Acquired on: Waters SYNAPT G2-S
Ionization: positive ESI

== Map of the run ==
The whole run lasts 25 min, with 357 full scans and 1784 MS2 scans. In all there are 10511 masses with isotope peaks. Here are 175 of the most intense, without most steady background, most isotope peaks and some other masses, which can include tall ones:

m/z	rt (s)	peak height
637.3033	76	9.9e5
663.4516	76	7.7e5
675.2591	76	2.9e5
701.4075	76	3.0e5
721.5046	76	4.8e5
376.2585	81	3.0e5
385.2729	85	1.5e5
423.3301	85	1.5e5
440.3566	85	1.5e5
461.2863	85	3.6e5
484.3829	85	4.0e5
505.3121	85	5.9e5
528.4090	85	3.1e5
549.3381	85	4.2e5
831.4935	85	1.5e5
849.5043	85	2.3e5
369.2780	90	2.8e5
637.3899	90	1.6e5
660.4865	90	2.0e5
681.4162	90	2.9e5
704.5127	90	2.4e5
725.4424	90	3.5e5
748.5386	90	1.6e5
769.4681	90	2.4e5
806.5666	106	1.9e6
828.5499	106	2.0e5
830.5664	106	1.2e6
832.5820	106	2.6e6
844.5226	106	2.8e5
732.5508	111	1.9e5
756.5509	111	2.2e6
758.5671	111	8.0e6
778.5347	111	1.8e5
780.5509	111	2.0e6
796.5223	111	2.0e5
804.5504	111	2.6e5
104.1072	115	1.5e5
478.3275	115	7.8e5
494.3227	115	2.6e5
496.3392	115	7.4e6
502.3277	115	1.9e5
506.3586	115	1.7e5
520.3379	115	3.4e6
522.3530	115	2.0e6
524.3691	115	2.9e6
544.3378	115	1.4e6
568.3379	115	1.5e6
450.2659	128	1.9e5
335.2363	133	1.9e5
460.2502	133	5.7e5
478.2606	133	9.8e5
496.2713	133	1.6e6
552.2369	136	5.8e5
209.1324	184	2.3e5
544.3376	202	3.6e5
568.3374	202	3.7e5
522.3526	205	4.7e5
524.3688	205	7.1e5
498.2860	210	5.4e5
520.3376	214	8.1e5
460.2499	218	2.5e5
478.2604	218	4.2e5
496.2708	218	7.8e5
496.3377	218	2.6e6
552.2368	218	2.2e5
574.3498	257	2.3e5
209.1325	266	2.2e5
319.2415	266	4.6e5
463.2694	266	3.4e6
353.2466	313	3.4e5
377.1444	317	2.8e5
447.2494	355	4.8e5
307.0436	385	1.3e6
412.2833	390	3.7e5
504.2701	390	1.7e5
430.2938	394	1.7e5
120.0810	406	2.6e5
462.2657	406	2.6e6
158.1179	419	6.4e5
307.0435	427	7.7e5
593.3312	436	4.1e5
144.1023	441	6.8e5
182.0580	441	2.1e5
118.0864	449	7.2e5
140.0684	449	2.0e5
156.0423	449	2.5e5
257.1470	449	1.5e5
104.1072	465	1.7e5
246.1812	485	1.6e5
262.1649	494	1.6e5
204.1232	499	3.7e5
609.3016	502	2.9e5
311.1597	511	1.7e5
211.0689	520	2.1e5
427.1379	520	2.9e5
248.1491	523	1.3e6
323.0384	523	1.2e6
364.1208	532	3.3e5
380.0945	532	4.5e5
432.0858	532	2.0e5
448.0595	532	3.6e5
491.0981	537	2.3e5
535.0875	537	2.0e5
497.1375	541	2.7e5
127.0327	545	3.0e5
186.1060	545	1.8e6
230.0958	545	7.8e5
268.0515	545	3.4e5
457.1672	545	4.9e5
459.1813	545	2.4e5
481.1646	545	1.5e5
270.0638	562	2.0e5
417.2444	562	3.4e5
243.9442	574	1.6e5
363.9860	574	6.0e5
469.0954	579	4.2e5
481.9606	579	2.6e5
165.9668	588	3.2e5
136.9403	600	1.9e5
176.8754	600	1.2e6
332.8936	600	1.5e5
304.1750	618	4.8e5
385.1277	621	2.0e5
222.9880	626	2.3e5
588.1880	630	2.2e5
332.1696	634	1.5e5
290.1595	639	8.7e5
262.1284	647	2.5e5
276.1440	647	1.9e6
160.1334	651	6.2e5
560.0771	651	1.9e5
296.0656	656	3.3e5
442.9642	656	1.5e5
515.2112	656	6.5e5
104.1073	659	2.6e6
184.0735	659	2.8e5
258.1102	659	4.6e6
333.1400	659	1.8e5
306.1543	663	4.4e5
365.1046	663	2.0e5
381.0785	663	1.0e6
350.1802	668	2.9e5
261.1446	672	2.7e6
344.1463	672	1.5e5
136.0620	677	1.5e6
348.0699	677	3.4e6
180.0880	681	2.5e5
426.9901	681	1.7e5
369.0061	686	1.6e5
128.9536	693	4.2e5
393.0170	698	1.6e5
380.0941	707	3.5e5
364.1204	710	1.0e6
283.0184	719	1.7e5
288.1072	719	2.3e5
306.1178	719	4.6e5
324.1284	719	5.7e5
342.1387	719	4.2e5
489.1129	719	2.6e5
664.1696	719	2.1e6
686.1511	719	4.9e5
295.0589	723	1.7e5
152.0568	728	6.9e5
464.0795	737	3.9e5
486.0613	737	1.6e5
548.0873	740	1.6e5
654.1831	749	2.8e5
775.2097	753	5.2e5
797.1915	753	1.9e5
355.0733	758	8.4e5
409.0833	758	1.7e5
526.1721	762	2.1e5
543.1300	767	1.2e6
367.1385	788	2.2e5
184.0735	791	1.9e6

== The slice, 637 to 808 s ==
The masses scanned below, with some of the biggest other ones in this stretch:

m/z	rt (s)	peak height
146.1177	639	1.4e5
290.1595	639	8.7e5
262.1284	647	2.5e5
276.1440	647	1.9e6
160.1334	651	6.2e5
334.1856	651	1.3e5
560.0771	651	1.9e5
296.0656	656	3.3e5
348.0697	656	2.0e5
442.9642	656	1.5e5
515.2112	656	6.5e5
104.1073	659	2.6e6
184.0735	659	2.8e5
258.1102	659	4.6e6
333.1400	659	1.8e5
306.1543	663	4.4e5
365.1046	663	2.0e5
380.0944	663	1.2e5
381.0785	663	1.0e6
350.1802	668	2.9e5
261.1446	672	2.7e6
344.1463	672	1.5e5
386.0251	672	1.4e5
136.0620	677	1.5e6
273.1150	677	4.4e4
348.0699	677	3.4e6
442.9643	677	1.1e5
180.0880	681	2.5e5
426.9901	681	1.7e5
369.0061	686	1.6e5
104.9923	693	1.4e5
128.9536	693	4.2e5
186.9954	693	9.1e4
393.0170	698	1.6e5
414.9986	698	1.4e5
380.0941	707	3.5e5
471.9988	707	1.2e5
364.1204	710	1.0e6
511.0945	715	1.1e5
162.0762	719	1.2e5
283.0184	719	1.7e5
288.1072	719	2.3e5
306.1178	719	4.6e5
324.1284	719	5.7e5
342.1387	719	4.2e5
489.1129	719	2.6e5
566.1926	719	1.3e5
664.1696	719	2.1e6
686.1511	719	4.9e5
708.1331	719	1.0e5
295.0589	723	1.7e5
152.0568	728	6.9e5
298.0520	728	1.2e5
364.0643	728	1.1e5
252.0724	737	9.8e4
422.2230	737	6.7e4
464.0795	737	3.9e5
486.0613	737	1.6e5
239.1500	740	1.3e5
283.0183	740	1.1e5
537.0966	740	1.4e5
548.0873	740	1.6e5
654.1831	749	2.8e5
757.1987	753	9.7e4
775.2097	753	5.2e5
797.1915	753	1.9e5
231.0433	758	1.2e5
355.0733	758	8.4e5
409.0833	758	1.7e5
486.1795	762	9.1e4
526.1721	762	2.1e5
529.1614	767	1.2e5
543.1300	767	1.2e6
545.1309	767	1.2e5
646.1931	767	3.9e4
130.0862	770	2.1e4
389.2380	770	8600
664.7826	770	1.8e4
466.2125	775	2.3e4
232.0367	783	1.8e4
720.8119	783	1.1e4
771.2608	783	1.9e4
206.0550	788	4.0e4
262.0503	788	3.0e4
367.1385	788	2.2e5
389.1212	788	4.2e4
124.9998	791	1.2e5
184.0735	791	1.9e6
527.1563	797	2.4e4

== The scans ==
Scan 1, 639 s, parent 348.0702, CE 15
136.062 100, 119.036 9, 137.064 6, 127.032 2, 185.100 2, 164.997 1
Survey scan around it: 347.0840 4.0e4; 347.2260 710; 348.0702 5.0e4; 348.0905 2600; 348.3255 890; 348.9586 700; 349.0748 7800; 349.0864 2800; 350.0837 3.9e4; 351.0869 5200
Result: Likely adenosine 5'-monophosphate, Nc1ncnc2c1ncn2C1OC(COP(=O)(O)O)C(O)C1O or a close isomer (C10H14N5O7P, [M+H]+).
Peaks: 119.036 = C5H3N4+ | 136.062 = C5H6N5+
Candidates for C10H14N5O7P [M+H]+, with the chance of each: adenosine 5'-monophosphate, Nc1ncnc2c1ncn2C1OC(COP(=O)(O)O)C(O)C1O (30%) | 3'-AMP, Nc1ncnc2c1ncn2C1OC(CO)C(OP(=O)(O)O)C1O (5%) | 2'-Adenylic acid, Nc1ncnc2c1ncn2C1OC(CO)C(O)C1OP(=O)(O)O (4%) | something else (61%)

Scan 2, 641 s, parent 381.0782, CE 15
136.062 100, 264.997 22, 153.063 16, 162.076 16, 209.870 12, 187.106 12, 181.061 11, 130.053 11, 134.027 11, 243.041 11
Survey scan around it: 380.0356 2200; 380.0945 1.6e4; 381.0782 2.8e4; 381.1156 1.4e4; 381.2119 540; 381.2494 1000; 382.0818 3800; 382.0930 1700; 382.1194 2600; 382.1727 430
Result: No confident match or formula.

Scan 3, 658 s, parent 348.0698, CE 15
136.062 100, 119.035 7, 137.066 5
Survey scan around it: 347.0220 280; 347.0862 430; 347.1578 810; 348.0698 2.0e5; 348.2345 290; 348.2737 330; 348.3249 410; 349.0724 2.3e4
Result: Likely adenosine 5'-monophosphate, Nc1ncnc2c1ncn2C1OC(COP(=O)(O)O)C(O)C1O or a close isomer (C10H14N5O7P, [M+H]+).
Peaks: 119.035 = C5H3N4+ | 136.062 = C5H6N5+
Candidates for C10H14N5O7P [M+H]+, with the chance of each: adenosine 5'-monophosphate, Nc1ncnc2c1ncn2C1OC(COP(=O)(O)O)C(O)C1O (30%) | 3'-AMP, Nc1ncnc2c1ncn2C1OC(CO)C(OP(=O)(O)O)C1O (5%) | 2'-Adenylic acid, Nc1ncnc2c1ncn2C1OC(CO)C(O)C1OP(=O)(O)O (4%) | something else (61%)

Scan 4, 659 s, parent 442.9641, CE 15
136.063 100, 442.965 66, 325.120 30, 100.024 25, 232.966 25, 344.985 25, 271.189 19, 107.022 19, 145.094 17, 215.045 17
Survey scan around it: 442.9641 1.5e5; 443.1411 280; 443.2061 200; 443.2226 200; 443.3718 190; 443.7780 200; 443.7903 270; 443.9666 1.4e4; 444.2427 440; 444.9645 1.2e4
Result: Tentative composition C9H14KN2O12P2+. A better scan would help confirm this.

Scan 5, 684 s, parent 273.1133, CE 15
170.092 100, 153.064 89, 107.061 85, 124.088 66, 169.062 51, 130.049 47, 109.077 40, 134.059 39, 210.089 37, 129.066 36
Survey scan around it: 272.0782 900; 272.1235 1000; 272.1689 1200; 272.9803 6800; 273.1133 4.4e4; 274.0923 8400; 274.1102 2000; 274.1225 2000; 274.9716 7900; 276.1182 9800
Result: Small ions: 170.092 C7H12N3O2+, 129.066 C5H9N2O2+, 109.077 C6H9N2+.

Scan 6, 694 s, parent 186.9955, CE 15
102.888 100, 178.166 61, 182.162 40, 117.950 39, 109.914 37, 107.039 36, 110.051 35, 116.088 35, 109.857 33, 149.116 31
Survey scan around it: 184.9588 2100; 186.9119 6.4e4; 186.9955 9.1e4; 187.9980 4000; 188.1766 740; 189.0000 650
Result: Precursor loses SO3 to 107.039.

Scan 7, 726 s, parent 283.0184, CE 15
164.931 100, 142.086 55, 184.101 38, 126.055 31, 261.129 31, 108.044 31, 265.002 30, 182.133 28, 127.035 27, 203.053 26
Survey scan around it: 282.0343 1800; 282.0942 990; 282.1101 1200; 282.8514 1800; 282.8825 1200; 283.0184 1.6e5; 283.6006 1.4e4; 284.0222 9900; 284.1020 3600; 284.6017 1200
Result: Tentative composition C6H13NaO9P+. A better scan would help confirm this. Some main peaks are unassigned, so the spectrum may be mixed.

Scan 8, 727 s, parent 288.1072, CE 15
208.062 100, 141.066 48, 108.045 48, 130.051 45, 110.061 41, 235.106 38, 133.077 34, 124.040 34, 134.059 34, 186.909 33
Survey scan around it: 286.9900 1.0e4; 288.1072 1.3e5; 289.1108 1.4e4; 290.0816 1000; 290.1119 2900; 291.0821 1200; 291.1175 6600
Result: Composition C12H18NO7+; not identified further. A better scan would help confirm this.

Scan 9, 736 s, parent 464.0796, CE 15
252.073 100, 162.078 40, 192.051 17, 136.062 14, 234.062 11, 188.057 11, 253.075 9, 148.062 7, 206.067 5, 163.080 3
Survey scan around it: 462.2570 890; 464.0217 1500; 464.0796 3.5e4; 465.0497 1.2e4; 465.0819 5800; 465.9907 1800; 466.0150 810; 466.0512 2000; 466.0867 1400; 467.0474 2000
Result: 2-[[9-[(2S,3S,4R,5R)-3,4-dihydroxy-5-(phosphonooxymethyl)oxolan-2-yl]purin-6-yl]amino]butanedioic acid, C14H18N5O11P, [M+H]+, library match (level 2). SMILES O=C(O)CC(Nc1ncnc2c1ncn2C1OC(COP(=O)(O)O)C(O)C1O)C(=O)O. (Nucleosides, nucleotides, and analogues / Purine nucleotides).
Peaks: 136.062 = C5H6N5+ protonated adenine | 148.062 = C6H6N5+ | 162.078 = C7H8N5+ | 188.057 = C8H6N5O+

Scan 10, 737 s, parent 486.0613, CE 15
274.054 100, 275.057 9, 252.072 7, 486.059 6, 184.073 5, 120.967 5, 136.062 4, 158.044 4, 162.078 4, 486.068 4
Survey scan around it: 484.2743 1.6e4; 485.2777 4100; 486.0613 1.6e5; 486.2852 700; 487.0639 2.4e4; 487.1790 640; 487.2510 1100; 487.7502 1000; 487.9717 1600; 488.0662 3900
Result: Appears at about the same time as scan 9, and together they fit one molecule, C14H18N5O11P, as [M+H]+ there and [M+Na]+ here. Going by this scan only: [M+Na]+ of C14H18N5O11P, probably N(6)-(1,2-dicarboxyethyl)-AMP, O=C(O)CC(Nc1ncnc2c1ncn2C1OC(COP(=O)(O)O)C(O)C1O)C(=O)O. Class: Purine nucleotides.
Peaks: 136.062 = C5H6N5+ protonated adenine | 158.044 = C5H5N5Na+ | 486.059 = C14H18N5NaO11P+ (precursor) | 486.068 = C14H18N5NaO11P+ (precursor)
Candidates for C14H18N5O11P [M+Na]+, with the chance of each: N(6)-(1,2-dicarboxyethyl)-AMP, O=C(O)CC(Nc1ncnc2c1ncn2C1OC(COP(=O)(O)O)C(O)C1O)C(=O)O (78%) | something else (22%)

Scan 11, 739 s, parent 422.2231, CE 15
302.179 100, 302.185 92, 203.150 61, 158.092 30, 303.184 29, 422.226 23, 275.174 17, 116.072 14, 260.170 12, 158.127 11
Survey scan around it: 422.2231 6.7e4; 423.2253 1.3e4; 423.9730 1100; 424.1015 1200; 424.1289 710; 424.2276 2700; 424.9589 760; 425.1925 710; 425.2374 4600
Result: Small ions: 158.092 C6H12N3O2+, 116.072 C5H10NO2+.

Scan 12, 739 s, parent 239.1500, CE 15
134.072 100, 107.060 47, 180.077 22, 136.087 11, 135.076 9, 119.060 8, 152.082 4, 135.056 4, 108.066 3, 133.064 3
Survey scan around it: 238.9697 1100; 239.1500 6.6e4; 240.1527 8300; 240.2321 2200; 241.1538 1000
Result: Formula candidates: C11H19N4O2+ 0.56. The first would be C11H18N4O2 as [M+H]+. If C11H19N4O2+: peaks explained: 180.077 C8H10N3O2+, 152.082 C7H10N3O+, 136.087 C7H10N3+, 134.072 C7H8N3+, 119.060 C7H7N2+, 107.060 C6H7N2+. Precursor loses C3H9N to 180.077.

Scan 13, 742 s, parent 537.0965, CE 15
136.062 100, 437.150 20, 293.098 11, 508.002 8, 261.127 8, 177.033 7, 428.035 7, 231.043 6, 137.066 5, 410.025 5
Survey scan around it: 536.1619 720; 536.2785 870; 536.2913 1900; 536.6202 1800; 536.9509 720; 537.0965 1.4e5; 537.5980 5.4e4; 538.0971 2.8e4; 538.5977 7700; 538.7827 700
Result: Unassigned.

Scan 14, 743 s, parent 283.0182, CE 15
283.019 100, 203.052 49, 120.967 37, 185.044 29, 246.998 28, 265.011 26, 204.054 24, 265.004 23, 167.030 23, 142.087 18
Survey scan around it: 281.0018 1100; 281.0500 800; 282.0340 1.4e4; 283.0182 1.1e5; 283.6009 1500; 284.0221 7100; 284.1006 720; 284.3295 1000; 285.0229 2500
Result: Composition C6H13NaO9P+; not identified further.

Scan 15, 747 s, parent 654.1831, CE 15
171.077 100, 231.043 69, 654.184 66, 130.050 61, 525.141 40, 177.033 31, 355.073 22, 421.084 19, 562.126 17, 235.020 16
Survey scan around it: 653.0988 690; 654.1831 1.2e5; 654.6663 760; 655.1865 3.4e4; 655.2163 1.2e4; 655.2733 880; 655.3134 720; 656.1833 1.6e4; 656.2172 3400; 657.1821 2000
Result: Tentative composition C22H36N7O12S2+.
Peaks: 130.050 = C5H8NO3+ | 171.077 = C7H11N2O3+ | 654.184 = C22H36N7O12S2+ (precursor)

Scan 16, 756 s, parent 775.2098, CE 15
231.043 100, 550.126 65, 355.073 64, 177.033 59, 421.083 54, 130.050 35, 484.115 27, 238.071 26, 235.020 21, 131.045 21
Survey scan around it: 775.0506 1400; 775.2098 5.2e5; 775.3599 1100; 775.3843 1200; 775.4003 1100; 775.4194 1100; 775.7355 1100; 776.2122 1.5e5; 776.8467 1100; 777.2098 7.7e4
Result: Tentative composition C26H43N6O17S2+.
Peaks: 130.050 = C5H8NO3+ | 131.045 = C4H7N2O3+
Candidates for C26H42N6O17S2 [M+H]+, with the chance of each: NC(CCC(=O)NC(CSSCC(NC(=O)CCC(NCC(=O)C(O)C(O)C(O)CO)C(=O)O)C(=O)NCC(=O)O)C(=O)NCC(=O)O)C(=O)O (in silico) (17%) | something else (83%)

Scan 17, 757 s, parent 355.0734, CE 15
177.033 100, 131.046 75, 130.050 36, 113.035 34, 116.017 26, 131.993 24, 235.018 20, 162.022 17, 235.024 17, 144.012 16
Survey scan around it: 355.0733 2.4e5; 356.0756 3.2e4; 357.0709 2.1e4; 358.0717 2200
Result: Tentatively Cys-Gly disulfide, NC(CSSCC(N)C(=O)NCC(=O)O)C(=O)NCC(=O)O or a related isomer (C10H18N4O6S2, [M+H]+).
Peaks: 113.035 = C4H5N2O2+ | 116.017 = C4H6NOS+ | 130.050 = C5H8NO3+ | 131.046 = C4H7N2O3+ | 144.012 = C5H6NO2S+ | 162.022 = C5H8NO3S+ | 177.033 = C5H9N2O3S+
Candidates for C10H18N4O6S2 [M+H]+, with the chance of each: Cys-Gly disulfide, NC(CSSCC(N)C(=O)NCC(=O)O)C(=O)NCC(=O)O (39%) | something else (61%)

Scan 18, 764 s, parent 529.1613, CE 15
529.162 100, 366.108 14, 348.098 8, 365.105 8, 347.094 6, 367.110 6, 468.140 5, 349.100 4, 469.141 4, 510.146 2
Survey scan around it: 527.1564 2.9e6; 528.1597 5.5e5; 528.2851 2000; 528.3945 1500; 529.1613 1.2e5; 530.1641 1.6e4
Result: Tentative composition C18H32NaO16+. What was isolated is the M+2 isotope of that ion.

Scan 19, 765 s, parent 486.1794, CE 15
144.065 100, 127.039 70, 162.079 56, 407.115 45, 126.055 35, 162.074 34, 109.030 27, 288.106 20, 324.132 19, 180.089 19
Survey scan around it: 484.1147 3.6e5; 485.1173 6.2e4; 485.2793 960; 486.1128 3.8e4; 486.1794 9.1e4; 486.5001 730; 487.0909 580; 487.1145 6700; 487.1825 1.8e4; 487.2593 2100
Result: Composition C18H32NO14+; not identified further. A better scan would help confirm this.

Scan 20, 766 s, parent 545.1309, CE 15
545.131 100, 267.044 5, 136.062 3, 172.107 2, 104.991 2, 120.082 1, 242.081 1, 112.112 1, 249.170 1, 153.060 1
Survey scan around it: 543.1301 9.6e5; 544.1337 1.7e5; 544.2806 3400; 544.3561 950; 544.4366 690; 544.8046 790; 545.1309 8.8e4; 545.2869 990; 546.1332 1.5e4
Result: Formula candidates: C23H20F3N8O3S+ 0.14. Small ions: 172.107 C7H14N3O2+, 112.112 C7H14N+.

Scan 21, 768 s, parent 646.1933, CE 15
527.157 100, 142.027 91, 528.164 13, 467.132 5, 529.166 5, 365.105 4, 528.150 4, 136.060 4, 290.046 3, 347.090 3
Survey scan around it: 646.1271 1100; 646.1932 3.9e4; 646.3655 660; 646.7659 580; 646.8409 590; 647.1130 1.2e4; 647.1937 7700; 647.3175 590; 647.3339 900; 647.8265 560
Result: Formula candidates: C25H37NNaO17+ 0.22; C38H29N3NaO6+ 0.14.

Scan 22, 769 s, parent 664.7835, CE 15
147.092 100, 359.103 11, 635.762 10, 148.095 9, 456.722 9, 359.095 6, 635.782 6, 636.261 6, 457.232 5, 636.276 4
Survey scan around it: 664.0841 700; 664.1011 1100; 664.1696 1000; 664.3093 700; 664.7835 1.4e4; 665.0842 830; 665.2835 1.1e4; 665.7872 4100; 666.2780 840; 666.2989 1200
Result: Reads as multiply charged ion. Another ion of the same compound would help confirm this. The spectrum may be mixed.

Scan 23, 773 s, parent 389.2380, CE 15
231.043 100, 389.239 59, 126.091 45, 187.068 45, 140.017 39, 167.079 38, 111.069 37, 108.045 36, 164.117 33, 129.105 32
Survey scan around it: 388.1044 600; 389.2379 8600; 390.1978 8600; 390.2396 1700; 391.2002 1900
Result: Small ions: 108.045 C6H6NO+.

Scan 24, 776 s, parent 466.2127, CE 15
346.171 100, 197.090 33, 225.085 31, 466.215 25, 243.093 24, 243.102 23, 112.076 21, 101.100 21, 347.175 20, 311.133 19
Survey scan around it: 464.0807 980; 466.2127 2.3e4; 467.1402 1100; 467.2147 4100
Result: Small ions: 112.076 C6H10NO+.

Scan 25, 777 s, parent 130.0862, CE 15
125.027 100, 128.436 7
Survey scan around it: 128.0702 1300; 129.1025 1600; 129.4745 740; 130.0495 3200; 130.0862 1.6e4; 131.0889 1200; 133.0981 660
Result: Tentative composition C6H12NO2+. A better scan would help confirm this. Some main peaks are unassigned, so the spectrum may be mixed. The spectrum may be mixed.

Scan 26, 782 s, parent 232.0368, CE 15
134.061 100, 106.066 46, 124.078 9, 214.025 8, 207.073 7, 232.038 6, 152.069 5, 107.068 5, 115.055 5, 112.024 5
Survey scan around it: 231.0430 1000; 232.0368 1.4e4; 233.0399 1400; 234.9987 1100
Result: Tentative composition C8H11NO5P+. A better scan would help confirm this.
Peaks: 106.066 = C7H8N+ | 134.061 = C8H8NO+ | 214.025 = C8H9NO4P+ | 232.038 = C8H11NO5P+ (precursor)
Candidates, with the chance of each: Pyridoxine phosphate, Cc1ncc(COP(=O)(O)O)c(CO)c1O as [M+H-H2O]+ (33%) | C=C1C(=O)C(C)=NC=C1COP(=O)(O)O as [M+H]+ (3%) | something else (64%)

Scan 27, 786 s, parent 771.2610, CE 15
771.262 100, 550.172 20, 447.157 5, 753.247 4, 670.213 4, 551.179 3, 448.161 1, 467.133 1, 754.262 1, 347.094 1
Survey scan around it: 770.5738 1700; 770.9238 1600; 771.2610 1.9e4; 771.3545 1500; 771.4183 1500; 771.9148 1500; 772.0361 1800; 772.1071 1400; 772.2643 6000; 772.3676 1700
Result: C28H48N2NaO21+; most likely C28H48N2O21 as [M+Na]+. No structure assigned. Class: Organooxygen compounds. The spectrum may be mixed.
Peaks: 447.157 = C16H28N2NaO11+ | 771.262 = C28H48N2NaO21+ (precursor)
Candidates for C28H48N2O21 [M+Na]+, with the chance of each: alpha-Galp-(1->3)-Galp-(1->4)-GlcpNAc-(1->6)-GalpNAc, CC(=O)NC1C(O)OC(COC2OC(CO)C(OC3OC(CO)C(O)C(OC4OC(CO)C(O)C(O)C4O)C3O)C(O)C2NC(C)=O)C(O)C1O (21%) | alpha-Manp-(1->3)-Manp-(1->4)-GlcpNAc-(1->4)-GlcpNAc, CC(=O)NC1C(O)OC(CO)C(OC2OC(CO)C(OC3OC(CO)C(O)C(OC4OC(CO)C(O)C(O)C4O)C3O)C(O)C2NC(C)=O)C1O (18%) | CC(=O)NC1C(O)OC(COC2OC(CO)C(OC3OC(CO)C(OC4OC(CO)C(O)C(O)C4O)C(O)C3O)C(O)C2NC(C)=O)C(O)C1O (11%) | Glycan Man2a, CC(=O)NC1C(O)OC(CO)C(OC2OC(CO)C(OC3OC(COC4OC(CO)C(O)C(O)C4O)C(O)C(O)C3O)C(O)C2NC(C)=O)C1O (11%) | CC(=O)NC1C(O)OC(CO)C(OC2OC(CO)C(OC3OC(CO)C(OC4OC(CO)C(O)C(O)C4O)C(O)C3O)C(O)C2NC(C)=O)C1O (7%) | something else (32%)

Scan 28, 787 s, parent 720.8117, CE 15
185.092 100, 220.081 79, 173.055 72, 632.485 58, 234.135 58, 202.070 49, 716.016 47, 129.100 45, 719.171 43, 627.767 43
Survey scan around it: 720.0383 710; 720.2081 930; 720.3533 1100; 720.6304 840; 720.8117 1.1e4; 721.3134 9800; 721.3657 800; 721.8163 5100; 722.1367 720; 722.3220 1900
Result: Small ions: 173.055 C6H9N2O4+. The spectrum may be mixed.

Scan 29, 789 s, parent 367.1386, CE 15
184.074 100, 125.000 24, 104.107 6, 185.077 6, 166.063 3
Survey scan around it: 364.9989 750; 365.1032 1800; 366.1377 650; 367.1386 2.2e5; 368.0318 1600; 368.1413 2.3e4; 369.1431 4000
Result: [2M+H]+ of C5H14NO4P, probably Phosphocholine, C[N+](C)(C)CCOP(=O)([O-])O. Another ion of the same compound would help confirm this.
Peaks: 104.107 = C5H14NO+ choline | 125.000 = C2H6O4P+ | 184.074 = C5H15NO4P+ phosphocholine head group

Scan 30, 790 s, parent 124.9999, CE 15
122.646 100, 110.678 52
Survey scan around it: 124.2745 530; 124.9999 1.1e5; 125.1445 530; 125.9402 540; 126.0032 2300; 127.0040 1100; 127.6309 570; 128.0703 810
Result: Composition C2H6O4P+; not identified further. May be an in-source fragment. Some main peaks are unassigned, so the spectrum may be mixed.

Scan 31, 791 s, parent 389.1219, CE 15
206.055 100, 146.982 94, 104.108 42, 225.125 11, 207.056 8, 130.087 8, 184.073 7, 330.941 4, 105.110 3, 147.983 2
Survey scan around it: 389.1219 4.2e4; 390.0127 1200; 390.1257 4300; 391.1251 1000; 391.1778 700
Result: Comes out with scan 29, and together they fit one molecule, C5H14NO4P, as [2M+H]+ there and [2M+Na]+ here. Tentatively Phosphocholine, C[N+](C)(C)CCOP(=O)([O-])O (C5H14NO4P, [2M+Na]+). Another ion of the same compound would help confirm this.
Peaks: 104.108 = C5H14NO+ | 130.087 = C6H12NO2+ | 206.055 = C5H14NNaO4P+ | 225.125 = C9H22O4P+

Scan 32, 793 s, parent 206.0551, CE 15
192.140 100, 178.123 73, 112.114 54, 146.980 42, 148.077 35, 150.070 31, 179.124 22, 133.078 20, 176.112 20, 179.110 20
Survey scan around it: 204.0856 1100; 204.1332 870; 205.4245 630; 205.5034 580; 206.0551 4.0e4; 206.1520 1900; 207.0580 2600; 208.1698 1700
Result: Appears at about the same time as scan 29, and together they fit one molecule, C5H14NO4P, as [2M+H]+ there and [M+Na]+ here. That would make the ion C5H14NNaO4P+.

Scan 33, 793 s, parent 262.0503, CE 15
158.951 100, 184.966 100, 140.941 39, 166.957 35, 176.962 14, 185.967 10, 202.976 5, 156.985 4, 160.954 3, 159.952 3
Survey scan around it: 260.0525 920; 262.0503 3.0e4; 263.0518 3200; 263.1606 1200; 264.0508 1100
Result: Reads as inorganic or metal-containing ion.

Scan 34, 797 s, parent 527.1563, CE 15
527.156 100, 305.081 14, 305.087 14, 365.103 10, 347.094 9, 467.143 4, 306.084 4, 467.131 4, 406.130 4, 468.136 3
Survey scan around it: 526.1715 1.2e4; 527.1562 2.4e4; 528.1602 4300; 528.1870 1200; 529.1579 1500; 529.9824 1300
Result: Composition C18H32NaO16+; not identified further. A better scan would help confirm this.

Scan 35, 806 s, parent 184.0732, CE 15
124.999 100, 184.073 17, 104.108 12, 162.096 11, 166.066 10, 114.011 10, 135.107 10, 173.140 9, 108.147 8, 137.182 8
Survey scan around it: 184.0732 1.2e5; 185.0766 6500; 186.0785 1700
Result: Tentative composition C5H15NO4P+. Class: Organic phosphoric acids and derivatives.
Peaks: 104.108 = C5H14NO+ | 124.999 = C2H6O4P+ | 184.073 = C5H15NO4P+ (precursor)
Candidates for C5H14NO4P [M+H]+, with the chance of each: Phosphocholine, C[N+](C)(C)CCOP(=O)([O-])O (19%) | something else (81%)

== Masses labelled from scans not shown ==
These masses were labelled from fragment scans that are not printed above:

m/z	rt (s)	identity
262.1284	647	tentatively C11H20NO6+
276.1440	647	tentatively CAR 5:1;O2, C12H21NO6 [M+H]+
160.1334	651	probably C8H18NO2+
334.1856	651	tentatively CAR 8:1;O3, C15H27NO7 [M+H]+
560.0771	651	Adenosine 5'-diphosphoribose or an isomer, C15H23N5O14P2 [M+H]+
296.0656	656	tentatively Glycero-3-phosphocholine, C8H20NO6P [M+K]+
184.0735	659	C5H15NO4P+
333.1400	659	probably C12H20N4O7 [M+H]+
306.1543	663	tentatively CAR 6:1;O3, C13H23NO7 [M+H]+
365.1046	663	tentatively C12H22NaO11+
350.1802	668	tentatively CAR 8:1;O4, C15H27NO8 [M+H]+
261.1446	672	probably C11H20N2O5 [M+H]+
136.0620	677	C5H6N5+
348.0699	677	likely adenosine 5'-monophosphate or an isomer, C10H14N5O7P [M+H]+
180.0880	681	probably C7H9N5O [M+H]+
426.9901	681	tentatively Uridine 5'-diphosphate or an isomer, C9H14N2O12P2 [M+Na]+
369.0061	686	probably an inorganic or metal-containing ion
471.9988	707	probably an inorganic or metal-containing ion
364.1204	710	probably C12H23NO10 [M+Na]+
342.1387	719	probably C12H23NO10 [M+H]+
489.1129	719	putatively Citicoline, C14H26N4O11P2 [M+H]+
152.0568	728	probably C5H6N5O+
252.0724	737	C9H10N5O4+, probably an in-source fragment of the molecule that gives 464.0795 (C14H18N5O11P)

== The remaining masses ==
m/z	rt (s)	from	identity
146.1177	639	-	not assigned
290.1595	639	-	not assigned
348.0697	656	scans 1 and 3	likely adenosine 5'-monophosphate or an isomer, C10H14N5O7P [M+H]+
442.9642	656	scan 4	tentatively C9H14KN2O12P2+
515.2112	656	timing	probably [2M+H]+ of the molecule that gives 296.0656 (tentatively Glycero-3-phosphocholine)
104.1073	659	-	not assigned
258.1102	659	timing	probably [M+H]+ of the molecule that gives 296.0656 (tentatively Glycero-3-phosphocholine)
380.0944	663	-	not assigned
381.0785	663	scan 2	not assigned
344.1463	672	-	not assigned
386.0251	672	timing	probably [M+K]+ of the molecule that gives 348.0699 (likely adenosine 5'-monophosphate or an isomer)
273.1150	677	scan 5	not assigned
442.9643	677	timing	probably [M+K]+ of the molecule that gives 426.9901 (tentatively Uridine 5'-diphosphate or an isomer)
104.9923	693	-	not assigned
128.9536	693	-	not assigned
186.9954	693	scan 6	not assigned
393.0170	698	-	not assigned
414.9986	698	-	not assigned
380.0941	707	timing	probably [M+K]+ of the molecule that gives 364.1204 (C12H23NO10)
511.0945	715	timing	probably [M+Na]+ of the molecule that gives 489.1129 (putatively Citicoline)
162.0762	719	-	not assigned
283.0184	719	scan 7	tentatively C6H13NaO9P+ (the spectrum may be mixed)
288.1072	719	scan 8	probably C12H18NO7+
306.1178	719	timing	probably [M+H-2H2O]+ of the molecule that gives 342.1387 (C12H23NO10)
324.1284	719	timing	probably [M+H-H2O]+ of the molecule that gives 342.1387 (C12H23NO10)
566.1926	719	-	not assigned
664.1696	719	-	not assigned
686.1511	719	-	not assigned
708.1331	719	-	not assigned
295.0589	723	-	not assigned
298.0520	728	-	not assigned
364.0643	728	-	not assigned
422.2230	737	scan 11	not assigned
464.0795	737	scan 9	putatively 2-[[9-[(2S,3S,4R,5R)-3,4-dihydroxy-5-(phosphonooxymethyl)oxolan-2-yl]purin-6-yl]amino]butanedioic acid, C14H18N5O11P [M+H]+
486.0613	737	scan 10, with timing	likely N(6)-(1,2-dicarboxyethyl)-AMP, C14H18N5O11P [M+Na]+, though it may just be [M+Na]+ of the molecule that gives 464.0795 (C14H18N5O11P)
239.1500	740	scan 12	not assigned
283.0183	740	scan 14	probably C6H13NaO9P+
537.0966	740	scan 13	not assigned
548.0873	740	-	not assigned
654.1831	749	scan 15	tentatively C22H36N7O12S2+
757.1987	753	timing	probably [M+H-H2O]+ of the molecule that gives 775.2097 (tentatively C26H42N6O17S2)
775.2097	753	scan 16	tentatively C26H43N6O17S2+, which with 797.1915 and 757.1987 fits [M+H]+ of C26H42N6O17S2
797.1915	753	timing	probably [M+Na]+ of the molecule that gives 775.2097 (tentatively C26H42N6O17S2)
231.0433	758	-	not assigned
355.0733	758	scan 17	tentatively Cys-Gly disulfide or an isomer, C10H18N4O6S2 [M+H]+
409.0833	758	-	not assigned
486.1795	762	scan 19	probably C18H32NO14+
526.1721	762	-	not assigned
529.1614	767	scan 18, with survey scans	probably an isotope peak of 527.1564
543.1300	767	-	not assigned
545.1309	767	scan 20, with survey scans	probably an isotope peak of 543.1300
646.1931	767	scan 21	not assigned
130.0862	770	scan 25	tentatively C6H12NO2+ (the spectrum may be mixed)
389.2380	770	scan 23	not assigned
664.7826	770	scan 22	probably a multiply charged ion
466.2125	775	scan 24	not assigned
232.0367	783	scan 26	tentatively C8H11NO5P+
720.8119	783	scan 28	not assigned
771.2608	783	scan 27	probably C28H48N2O21 [M+Na]+ (the spectrum may be mixed)
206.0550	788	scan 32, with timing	probably [M+Na]+ of the molecule that gives 367.1385 (likely Phosphocholine)
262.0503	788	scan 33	probably an inorganic or metal-containing ion
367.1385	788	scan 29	likely Phosphocholine, C5H14NO4P [2M+H]+
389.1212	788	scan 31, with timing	probably [2M+Na]+ of the molecule that gives 367.1385 (likely Phosphocholine)
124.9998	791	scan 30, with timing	C2H6O4P+, probably an in-source fragment of the molecule that gives 184.0735 (tentatively C5H14NO4P)
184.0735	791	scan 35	tentatively C5H15NO4P+, which with 124.9998 fits [M+H]+ of C5H14NO4P
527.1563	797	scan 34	probably C18H32NaO16+

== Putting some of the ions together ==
- At 656 s, 3 masses probably come from one molecule, tentatively Glycero-3-phosphocholine (C8H20NO6P): 296.0656 [M+K]+, 258.1102 [M+H]+ and 515.2112 [2M+H]+.
- At 677 s, 2 masses probably come from one molecule, likely adenosine 5'-monophosphate or an isomer (C10H14N5O7P): 348.0699 [M+H]+ and 386.0251 [M+K]+.
- At 681 s, 2 masses probably come from one molecule, tentatively Uridine 5'-diphosphate or an isomer (C9H14N2O12P2): 426.9901 [M+Na]+ and 442.9643 [M+K]+.
- At 710 s, 2 masses probably come from one molecule, C12H23NO10: 364.1204 [M+Na]+ and 380.0941 [M+K]+.
- At 719 s, 2 masses probably come from one molecule, putatively Citicoline (C14H26N4O11P2): 489.1129 [M+H]+ and 511.0945 [M+Na]+.
- At 719 s, 3 masses probably come from one molecule, C12H23NO10: 342.1387 [M+H]+, 324.1284 [M+H-H2O]+ and 306.1178 [M+H-2H2O]+.
- At 737 s, 2 masses probably come from one molecule, putatively 2-[[9-[(2S,3S,4R,5R)-3,4-dihydroxy-5-(phosphonooxymethyl)oxolan-2-yl]purin-6-yl]amino]butanedioic acid (C14H18N5O11P): 464.0795 [M+H]+ and 252.0724 fragment.
- At 753 s, 3 masses probably come from one molecule, C26H42N6O17S2: 775.2097 [M+H]+, 797.1915 [M+Na]+ and 757.1987 [M+H-H2O]+.
- At 788 s, 3 masses probably come from one molecule, likely Phosphocholine (C5H14NO4P): 367.1385 [2M+H]+, 206.0550 [M+Na]+ and 389.1212 [2M+Na]+.
- At 791 s, 2 masses probably come from one molecule, C5H14NO4P: 184.0735 [M+H]+ and 124.9998 fragment.